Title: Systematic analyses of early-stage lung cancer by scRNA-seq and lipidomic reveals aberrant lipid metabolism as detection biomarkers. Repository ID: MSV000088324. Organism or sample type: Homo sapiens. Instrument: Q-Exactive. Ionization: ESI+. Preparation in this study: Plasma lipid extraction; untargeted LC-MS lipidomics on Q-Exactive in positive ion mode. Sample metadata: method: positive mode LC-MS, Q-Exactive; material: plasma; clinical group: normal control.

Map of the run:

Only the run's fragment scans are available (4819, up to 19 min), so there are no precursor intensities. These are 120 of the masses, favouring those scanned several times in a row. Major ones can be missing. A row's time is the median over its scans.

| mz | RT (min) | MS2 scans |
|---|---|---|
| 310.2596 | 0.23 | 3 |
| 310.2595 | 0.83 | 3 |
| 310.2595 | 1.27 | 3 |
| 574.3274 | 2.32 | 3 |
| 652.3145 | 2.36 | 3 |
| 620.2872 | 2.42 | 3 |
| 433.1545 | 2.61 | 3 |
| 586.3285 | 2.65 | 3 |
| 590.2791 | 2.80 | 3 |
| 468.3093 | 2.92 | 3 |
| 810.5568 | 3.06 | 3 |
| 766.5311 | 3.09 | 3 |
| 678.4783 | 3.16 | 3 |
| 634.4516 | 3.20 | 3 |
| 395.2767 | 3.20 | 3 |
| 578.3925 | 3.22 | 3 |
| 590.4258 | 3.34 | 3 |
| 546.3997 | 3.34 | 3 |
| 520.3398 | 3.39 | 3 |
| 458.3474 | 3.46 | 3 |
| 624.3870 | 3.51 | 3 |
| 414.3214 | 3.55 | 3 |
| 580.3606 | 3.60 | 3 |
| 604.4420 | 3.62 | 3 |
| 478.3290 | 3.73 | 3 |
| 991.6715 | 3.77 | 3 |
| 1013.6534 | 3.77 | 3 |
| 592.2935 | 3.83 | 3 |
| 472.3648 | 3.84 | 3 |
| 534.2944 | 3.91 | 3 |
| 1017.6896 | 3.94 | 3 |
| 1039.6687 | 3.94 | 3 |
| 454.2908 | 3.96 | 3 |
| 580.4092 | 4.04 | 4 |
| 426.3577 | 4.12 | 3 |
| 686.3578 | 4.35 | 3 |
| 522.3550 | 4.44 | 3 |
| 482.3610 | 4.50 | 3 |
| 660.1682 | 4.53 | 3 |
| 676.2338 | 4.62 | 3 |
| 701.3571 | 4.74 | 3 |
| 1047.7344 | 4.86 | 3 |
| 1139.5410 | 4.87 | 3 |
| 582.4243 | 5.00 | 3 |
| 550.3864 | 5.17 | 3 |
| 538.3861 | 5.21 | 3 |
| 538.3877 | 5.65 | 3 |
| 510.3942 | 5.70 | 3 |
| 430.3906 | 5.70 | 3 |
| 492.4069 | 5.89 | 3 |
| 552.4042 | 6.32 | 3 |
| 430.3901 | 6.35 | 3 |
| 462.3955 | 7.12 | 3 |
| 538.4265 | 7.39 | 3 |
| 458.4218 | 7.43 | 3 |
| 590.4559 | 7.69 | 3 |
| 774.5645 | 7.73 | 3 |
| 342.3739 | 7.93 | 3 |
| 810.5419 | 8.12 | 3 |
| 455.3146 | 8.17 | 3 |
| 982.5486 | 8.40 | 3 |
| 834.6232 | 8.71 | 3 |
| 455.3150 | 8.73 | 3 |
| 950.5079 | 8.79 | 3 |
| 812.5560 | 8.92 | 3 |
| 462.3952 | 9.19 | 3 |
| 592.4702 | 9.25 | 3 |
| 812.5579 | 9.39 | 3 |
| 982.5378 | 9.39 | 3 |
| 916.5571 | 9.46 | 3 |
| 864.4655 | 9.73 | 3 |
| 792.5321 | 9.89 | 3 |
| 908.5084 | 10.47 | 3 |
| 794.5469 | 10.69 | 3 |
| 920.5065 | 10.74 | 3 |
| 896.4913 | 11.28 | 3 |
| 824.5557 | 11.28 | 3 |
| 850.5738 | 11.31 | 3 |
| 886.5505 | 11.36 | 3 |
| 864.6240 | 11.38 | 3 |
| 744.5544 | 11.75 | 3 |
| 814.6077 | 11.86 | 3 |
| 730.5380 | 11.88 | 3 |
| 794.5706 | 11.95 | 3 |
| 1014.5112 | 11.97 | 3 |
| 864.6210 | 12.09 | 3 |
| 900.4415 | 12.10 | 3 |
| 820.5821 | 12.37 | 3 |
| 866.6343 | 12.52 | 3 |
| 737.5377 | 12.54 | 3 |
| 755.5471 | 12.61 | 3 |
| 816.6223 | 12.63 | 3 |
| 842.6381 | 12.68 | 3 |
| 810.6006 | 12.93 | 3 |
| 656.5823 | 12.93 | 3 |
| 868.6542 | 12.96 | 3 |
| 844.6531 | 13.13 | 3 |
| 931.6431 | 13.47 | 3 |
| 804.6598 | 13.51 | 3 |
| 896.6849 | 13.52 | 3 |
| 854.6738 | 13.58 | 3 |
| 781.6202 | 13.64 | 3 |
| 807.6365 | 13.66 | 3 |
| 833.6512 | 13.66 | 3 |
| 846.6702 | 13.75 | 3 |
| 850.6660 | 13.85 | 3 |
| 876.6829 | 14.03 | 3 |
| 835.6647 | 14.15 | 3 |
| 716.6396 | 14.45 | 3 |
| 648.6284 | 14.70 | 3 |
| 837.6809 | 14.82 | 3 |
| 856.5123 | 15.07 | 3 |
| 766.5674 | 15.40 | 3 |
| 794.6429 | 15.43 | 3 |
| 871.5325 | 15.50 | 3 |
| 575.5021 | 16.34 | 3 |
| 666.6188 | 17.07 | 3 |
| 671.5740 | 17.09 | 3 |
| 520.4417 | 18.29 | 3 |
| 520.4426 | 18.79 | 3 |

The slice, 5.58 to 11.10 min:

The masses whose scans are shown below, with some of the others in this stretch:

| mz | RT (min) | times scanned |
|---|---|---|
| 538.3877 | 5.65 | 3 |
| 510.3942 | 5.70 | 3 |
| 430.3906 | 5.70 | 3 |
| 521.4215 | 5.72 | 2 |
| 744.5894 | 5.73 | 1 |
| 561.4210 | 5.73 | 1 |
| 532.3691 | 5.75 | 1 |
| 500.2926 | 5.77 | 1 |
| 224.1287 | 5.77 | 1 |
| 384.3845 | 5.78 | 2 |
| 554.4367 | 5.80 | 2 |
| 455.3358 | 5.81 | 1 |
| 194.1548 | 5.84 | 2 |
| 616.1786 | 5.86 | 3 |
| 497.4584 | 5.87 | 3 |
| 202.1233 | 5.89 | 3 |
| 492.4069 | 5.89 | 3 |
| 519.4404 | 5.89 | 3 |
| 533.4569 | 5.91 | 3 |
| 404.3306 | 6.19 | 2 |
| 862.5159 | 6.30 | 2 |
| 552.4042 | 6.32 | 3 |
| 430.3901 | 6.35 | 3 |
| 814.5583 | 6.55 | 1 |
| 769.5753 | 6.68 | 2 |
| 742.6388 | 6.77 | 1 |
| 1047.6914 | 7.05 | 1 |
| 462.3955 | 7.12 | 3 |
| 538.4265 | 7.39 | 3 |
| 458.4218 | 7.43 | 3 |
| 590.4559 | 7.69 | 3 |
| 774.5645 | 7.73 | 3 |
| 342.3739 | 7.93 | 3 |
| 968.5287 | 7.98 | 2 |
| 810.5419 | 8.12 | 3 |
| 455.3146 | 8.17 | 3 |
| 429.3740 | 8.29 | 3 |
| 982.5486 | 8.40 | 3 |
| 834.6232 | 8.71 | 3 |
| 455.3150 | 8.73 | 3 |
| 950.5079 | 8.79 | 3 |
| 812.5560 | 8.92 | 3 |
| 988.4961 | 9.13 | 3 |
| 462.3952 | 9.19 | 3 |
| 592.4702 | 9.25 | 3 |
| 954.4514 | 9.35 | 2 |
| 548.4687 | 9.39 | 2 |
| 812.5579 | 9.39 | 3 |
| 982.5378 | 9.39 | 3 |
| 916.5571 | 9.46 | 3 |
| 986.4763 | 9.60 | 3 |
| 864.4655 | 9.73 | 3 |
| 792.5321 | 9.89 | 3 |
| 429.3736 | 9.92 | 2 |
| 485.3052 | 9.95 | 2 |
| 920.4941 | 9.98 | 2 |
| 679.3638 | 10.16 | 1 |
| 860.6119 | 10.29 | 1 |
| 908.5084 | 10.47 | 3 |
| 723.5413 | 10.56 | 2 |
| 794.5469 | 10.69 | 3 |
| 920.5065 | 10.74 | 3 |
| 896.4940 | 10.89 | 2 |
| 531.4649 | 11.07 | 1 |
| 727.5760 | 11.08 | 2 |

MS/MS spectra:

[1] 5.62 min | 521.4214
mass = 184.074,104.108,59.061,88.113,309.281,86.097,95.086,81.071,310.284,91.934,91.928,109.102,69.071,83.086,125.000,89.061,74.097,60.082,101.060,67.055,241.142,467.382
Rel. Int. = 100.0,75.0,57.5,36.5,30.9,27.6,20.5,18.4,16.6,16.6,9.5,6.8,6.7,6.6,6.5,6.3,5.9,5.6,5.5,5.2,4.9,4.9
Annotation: Small ions: 104.108 C5H14NO+, 95.086 C7H11+, 88.113 C5H14N+, 86.097 C5H12N+, 59.061 C2H7N2+. Often a marker: 104.108 (choline); isomers are possible. No confident formula. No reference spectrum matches.

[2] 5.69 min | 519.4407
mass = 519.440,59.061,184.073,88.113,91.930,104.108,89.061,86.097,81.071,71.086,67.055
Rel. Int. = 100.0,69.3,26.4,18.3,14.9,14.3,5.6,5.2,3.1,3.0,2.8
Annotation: Small ions: 104.108 C5H14NO+, 89.061 C4H9O2+, 88.113 C5H14N+, 86.097 C5H12N+, 59.061 C2H7N2+. Often a marker: 104.108 (choline); isomers are possible. No confident formula. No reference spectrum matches.

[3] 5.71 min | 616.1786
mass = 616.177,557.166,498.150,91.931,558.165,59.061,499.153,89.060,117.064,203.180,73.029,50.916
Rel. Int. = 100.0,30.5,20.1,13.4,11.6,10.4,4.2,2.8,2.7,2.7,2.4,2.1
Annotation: Small ions: 89.060 C4H9O2+, 73.029 C3H5O2+, 59.061 C2H7N2+. No confident formula. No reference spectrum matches.

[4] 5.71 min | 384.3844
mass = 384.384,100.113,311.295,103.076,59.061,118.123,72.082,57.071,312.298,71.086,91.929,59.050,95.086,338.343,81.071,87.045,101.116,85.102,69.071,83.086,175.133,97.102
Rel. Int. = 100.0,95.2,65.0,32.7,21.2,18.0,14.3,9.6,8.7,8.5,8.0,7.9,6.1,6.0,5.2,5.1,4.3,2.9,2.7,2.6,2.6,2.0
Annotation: Fragment formulas: 311.295 C20H39O2+, 118.123 C6H16NO+, 103.076 C5H11O2+, 100.113 C6H14N+, 72.082 C4H10N+, 57.071 C4H9+. Tentatively Diethylaminoethyl stearate, CCCCCCCCCCCCCCCCCC(=O)OCCN(CC)CC or a related isomer (C24H49NO2, [M+H]+). Class: Fatty Acyls.

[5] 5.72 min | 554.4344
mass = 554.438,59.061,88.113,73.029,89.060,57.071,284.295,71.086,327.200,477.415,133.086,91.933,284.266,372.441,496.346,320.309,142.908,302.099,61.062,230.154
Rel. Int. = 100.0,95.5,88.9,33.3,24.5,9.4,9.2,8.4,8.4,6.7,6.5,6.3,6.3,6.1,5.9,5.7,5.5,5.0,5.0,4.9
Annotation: Small ions: 89.060 C4H9O2+, 88.113 C5H14N+, 73.029 C3H5O2+, 59.061 C2H7N2+, 57.071 C4H9+. Often a marker: 89.060 (polyethylene glycol unit); isomers are possible. No confident formula. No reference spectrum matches.

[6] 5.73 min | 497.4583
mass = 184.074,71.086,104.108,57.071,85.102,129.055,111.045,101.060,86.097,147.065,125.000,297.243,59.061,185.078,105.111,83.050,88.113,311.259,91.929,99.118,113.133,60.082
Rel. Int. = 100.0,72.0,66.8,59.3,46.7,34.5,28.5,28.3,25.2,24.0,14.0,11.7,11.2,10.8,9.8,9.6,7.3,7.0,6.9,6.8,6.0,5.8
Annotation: Small ions: 104.108 C5H14NO+, 86.097 C5H12N+, 85.102 C6H13+, 71.086 C5H11+, 57.071 C4H9+. Often a marker: 104.108 (choline); isomers are possible. No confident formula. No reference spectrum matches.

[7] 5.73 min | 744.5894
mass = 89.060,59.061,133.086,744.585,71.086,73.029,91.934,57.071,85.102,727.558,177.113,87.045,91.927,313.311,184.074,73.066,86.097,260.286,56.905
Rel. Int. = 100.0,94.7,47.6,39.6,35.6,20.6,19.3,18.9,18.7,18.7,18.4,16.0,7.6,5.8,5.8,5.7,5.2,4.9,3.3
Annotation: Small ions: 89.060 C4H9O2+, 73.029 C3H5O2+, 71.086 C5H11+, 59.061 C2H7N2+, 57.071 C4H9+. Often a marker: 89.060 (polyethylene glycol unit); isomers are possible. No confident formula. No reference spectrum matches.

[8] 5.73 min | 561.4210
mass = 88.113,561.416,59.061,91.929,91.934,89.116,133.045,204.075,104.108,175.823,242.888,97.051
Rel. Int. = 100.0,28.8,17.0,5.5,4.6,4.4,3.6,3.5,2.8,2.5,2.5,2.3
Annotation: Small ions: 88.113 C5H14N+, 59.061 C2H7N2+. No confident formula. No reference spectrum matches.

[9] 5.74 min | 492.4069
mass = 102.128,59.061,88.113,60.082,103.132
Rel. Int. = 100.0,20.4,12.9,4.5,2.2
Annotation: Fragment formulas: 102.128 C6H16N+, 88.113 C5H14N+, 60.082 C3H10N+. Ion formula probably C30H54NO4+.

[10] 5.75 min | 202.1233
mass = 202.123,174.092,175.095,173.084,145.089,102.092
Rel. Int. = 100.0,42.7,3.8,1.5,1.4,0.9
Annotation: Tentatively 6-ethoxy-2,4-dimethylquinoline, CCOc1ccc2nc(C)cc(C)c2c1 (C13H15NO, [M+H]+). Class: Quinolines and derivatives.
Ranked candidates for C13H15NO [M+H]+:
  6-ethoxy-2,4-dimethylquinoline, CCOc1ccc2nc(C)cc(C)c2c1 0.67
  something else 0.33

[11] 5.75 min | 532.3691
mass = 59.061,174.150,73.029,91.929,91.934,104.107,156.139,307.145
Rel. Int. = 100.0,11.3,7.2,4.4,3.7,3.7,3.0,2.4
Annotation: Small ions: 73.029 C3H5O2+, 59.061 C2H7N2+. No confident formula. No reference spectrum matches.

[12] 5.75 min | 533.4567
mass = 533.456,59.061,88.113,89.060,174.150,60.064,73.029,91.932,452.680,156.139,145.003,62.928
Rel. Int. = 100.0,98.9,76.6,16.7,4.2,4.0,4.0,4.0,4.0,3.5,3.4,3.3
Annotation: Ion formula C32H62NaO4+; adduct and structure open. Another ion of the same compound would help confirm this. Some main peaks are unassigned, so the spectrum may be mixed.

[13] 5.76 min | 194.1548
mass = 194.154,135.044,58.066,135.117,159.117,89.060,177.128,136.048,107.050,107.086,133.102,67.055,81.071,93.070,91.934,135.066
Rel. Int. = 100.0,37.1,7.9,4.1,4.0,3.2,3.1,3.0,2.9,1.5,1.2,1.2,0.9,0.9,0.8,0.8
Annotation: Fragments: 177.128 C12H17O+, 159.117 C12H15+, 135.117 C10H15+, 107.086 C8H11+, 107.050 C7H7O+, 58.066 C3H8N+. Ion C12H20NO+, likely [M+H]+ of C12H19NO; structure open.

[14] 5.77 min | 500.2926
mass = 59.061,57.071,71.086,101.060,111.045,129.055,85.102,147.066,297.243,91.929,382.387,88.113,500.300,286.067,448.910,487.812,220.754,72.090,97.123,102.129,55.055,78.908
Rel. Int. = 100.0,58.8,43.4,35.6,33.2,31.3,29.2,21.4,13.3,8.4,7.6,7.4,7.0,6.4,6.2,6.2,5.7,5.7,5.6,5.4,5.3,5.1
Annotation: Small ions: 88.113 C5H14N+, 85.102 C6H13+, 71.086 C5H11+, 59.061 C2H7N2+, 57.071 C4H9+. No confident formula. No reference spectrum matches.

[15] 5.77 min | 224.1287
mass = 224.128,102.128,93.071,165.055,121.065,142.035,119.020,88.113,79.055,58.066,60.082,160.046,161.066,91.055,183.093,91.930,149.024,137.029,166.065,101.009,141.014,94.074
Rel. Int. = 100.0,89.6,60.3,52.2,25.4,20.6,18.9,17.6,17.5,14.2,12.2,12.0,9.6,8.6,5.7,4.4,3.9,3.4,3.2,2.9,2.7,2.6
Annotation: Assigned product ions: 165.055 C9H9O3+, 121.065 C8H9O+, 93.071 C7H9+. Ion formula C12H18NO3+; adduct and structure open.

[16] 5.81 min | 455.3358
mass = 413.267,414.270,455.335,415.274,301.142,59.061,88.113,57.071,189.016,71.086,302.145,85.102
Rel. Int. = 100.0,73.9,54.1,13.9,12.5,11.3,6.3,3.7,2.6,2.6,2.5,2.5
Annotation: Small ions: 88.113 C5H14N+, 59.061 C2H7N2+. No confident formula. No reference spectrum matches.

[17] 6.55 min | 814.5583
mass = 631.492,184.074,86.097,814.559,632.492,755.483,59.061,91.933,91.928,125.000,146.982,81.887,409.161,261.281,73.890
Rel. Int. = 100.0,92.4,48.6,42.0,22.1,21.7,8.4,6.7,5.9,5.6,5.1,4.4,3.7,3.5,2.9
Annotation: Fragments: 755.483 C39H73NaO10P+, 632.492 C36H67NNaO6+, 86.097 C5H12N+. Ion formula C42H82NNaO10P+; adduct and structure open. Class: Glycerophospholipids.

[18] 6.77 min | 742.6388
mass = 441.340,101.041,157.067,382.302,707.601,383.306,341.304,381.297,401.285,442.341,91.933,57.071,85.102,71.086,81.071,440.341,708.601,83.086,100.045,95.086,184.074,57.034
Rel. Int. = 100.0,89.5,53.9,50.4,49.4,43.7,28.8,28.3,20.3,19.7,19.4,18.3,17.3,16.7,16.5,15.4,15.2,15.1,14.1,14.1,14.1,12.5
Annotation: Small ions: 85.102 C6H13+, 83.086 C6H11+, 81.071 C6H9+, 71.086 C5H11+, 57.071 C4H9+. No confident formula. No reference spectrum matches.

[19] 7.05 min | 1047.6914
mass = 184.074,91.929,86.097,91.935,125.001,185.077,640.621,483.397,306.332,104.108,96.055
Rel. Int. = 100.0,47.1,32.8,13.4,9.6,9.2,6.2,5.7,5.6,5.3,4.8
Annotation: Small ions: 104.108 C5H14NO+, 86.097 C5H12N+. No confident formula. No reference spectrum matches.

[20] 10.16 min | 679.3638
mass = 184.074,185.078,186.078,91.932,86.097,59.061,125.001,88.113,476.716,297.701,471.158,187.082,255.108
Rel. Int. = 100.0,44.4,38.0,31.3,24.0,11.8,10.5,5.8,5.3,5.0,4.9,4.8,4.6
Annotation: Small ions: 88.113 C5H14N+, 86.097 C5H12N+, 59.061 C2H7N2+. No confident formula. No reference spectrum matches.

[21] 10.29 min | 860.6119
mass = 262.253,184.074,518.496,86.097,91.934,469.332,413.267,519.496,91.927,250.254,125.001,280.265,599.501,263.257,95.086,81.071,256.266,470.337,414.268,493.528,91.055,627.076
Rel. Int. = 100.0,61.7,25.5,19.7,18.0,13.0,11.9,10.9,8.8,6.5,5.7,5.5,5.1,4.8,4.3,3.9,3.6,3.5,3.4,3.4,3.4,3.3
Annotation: Fragment formulas: 518.496 C34H64NO2+, 262.253 C18H32N+. [M+H]+ of PC 42:7, C50H86NO8P (rule-based lipid annotation). Only the total of carbons and double bonds is known.

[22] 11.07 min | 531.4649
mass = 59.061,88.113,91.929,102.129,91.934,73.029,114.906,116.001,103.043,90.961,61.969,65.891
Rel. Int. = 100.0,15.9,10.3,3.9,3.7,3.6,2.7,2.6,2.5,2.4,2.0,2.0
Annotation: Small ions: 88.113 C5H14N+, 59.061 C2H7N2+. Ranked ion formulas (unconfirmed): C37H59N2+, score 0.08. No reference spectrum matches.

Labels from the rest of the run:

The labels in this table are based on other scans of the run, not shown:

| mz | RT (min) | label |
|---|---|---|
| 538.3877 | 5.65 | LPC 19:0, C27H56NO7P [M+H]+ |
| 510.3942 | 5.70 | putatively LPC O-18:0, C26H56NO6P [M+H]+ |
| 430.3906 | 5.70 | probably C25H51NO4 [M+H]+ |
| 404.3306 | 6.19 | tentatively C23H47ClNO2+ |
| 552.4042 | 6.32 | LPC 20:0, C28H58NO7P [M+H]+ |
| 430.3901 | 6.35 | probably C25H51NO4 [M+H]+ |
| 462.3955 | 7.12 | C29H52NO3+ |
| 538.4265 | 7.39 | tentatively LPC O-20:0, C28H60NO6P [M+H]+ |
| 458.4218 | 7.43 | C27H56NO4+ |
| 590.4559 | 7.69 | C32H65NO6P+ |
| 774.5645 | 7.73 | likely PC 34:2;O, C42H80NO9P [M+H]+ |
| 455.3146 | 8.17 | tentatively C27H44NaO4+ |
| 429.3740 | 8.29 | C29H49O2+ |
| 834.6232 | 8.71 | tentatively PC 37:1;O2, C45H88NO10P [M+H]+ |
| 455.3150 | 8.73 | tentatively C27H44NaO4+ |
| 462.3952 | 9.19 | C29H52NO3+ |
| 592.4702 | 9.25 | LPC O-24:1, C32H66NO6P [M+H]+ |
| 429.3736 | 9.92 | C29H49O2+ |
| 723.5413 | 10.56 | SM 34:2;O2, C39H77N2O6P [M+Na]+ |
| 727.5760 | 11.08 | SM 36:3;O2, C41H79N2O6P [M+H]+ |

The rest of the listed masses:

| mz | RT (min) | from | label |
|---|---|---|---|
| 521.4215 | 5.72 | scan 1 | no label |
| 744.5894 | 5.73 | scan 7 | no label |
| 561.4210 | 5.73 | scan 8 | no label |
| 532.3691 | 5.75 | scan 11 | no label |
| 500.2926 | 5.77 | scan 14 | no label |
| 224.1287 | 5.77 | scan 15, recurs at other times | C12H18NO3+ (perhaps background, or a peak's tail) |
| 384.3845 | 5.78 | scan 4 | tentatively Diethylaminoethyl stearate or an isomer, C24H49NO2 [M+H]+, usually a lab contaminant |
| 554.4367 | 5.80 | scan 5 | no label |
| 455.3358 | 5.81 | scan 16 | no label |
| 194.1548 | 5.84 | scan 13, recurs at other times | probably C12H19NO [M+H]+ (perhaps background, or a peak's tail) |
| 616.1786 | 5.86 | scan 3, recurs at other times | no label (perhaps background, or a peak's tail) |
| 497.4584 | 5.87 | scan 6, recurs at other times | no label (perhaps background, or a peak's tail) |
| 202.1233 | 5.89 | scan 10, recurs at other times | tentatively 6-ethoxy-2,4-dimethylquinoline, C13H15NO [M+H]+ (perhaps background, or a peak's tail) |
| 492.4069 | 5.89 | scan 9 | tentatively C30H54NO4+ |
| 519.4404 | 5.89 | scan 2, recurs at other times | no label (perhaps background, or a peak's tail) |
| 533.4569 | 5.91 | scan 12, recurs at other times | probably C32H62NaO4+ (the spectrum may be mixed) (perhaps background, or a peak's tail) |
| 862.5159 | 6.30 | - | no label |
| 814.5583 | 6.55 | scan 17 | C42H82NNaO10P+ |
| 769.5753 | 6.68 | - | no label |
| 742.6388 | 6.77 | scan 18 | no label |
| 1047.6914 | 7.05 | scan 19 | no label |
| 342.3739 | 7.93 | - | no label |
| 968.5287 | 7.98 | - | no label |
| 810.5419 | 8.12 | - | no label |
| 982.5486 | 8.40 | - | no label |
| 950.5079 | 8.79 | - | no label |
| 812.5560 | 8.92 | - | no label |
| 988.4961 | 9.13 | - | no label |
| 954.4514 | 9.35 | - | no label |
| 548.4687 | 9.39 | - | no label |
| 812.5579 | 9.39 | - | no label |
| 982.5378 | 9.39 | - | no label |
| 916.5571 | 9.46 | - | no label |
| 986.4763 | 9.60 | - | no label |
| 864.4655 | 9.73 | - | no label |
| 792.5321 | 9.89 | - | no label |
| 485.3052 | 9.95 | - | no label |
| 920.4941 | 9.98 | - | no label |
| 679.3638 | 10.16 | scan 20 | no label |
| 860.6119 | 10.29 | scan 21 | PC 42:7, C50H86NO8P [M+H]+ |
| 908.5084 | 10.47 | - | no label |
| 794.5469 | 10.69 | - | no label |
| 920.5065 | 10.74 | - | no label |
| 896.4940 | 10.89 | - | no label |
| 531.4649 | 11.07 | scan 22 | no label |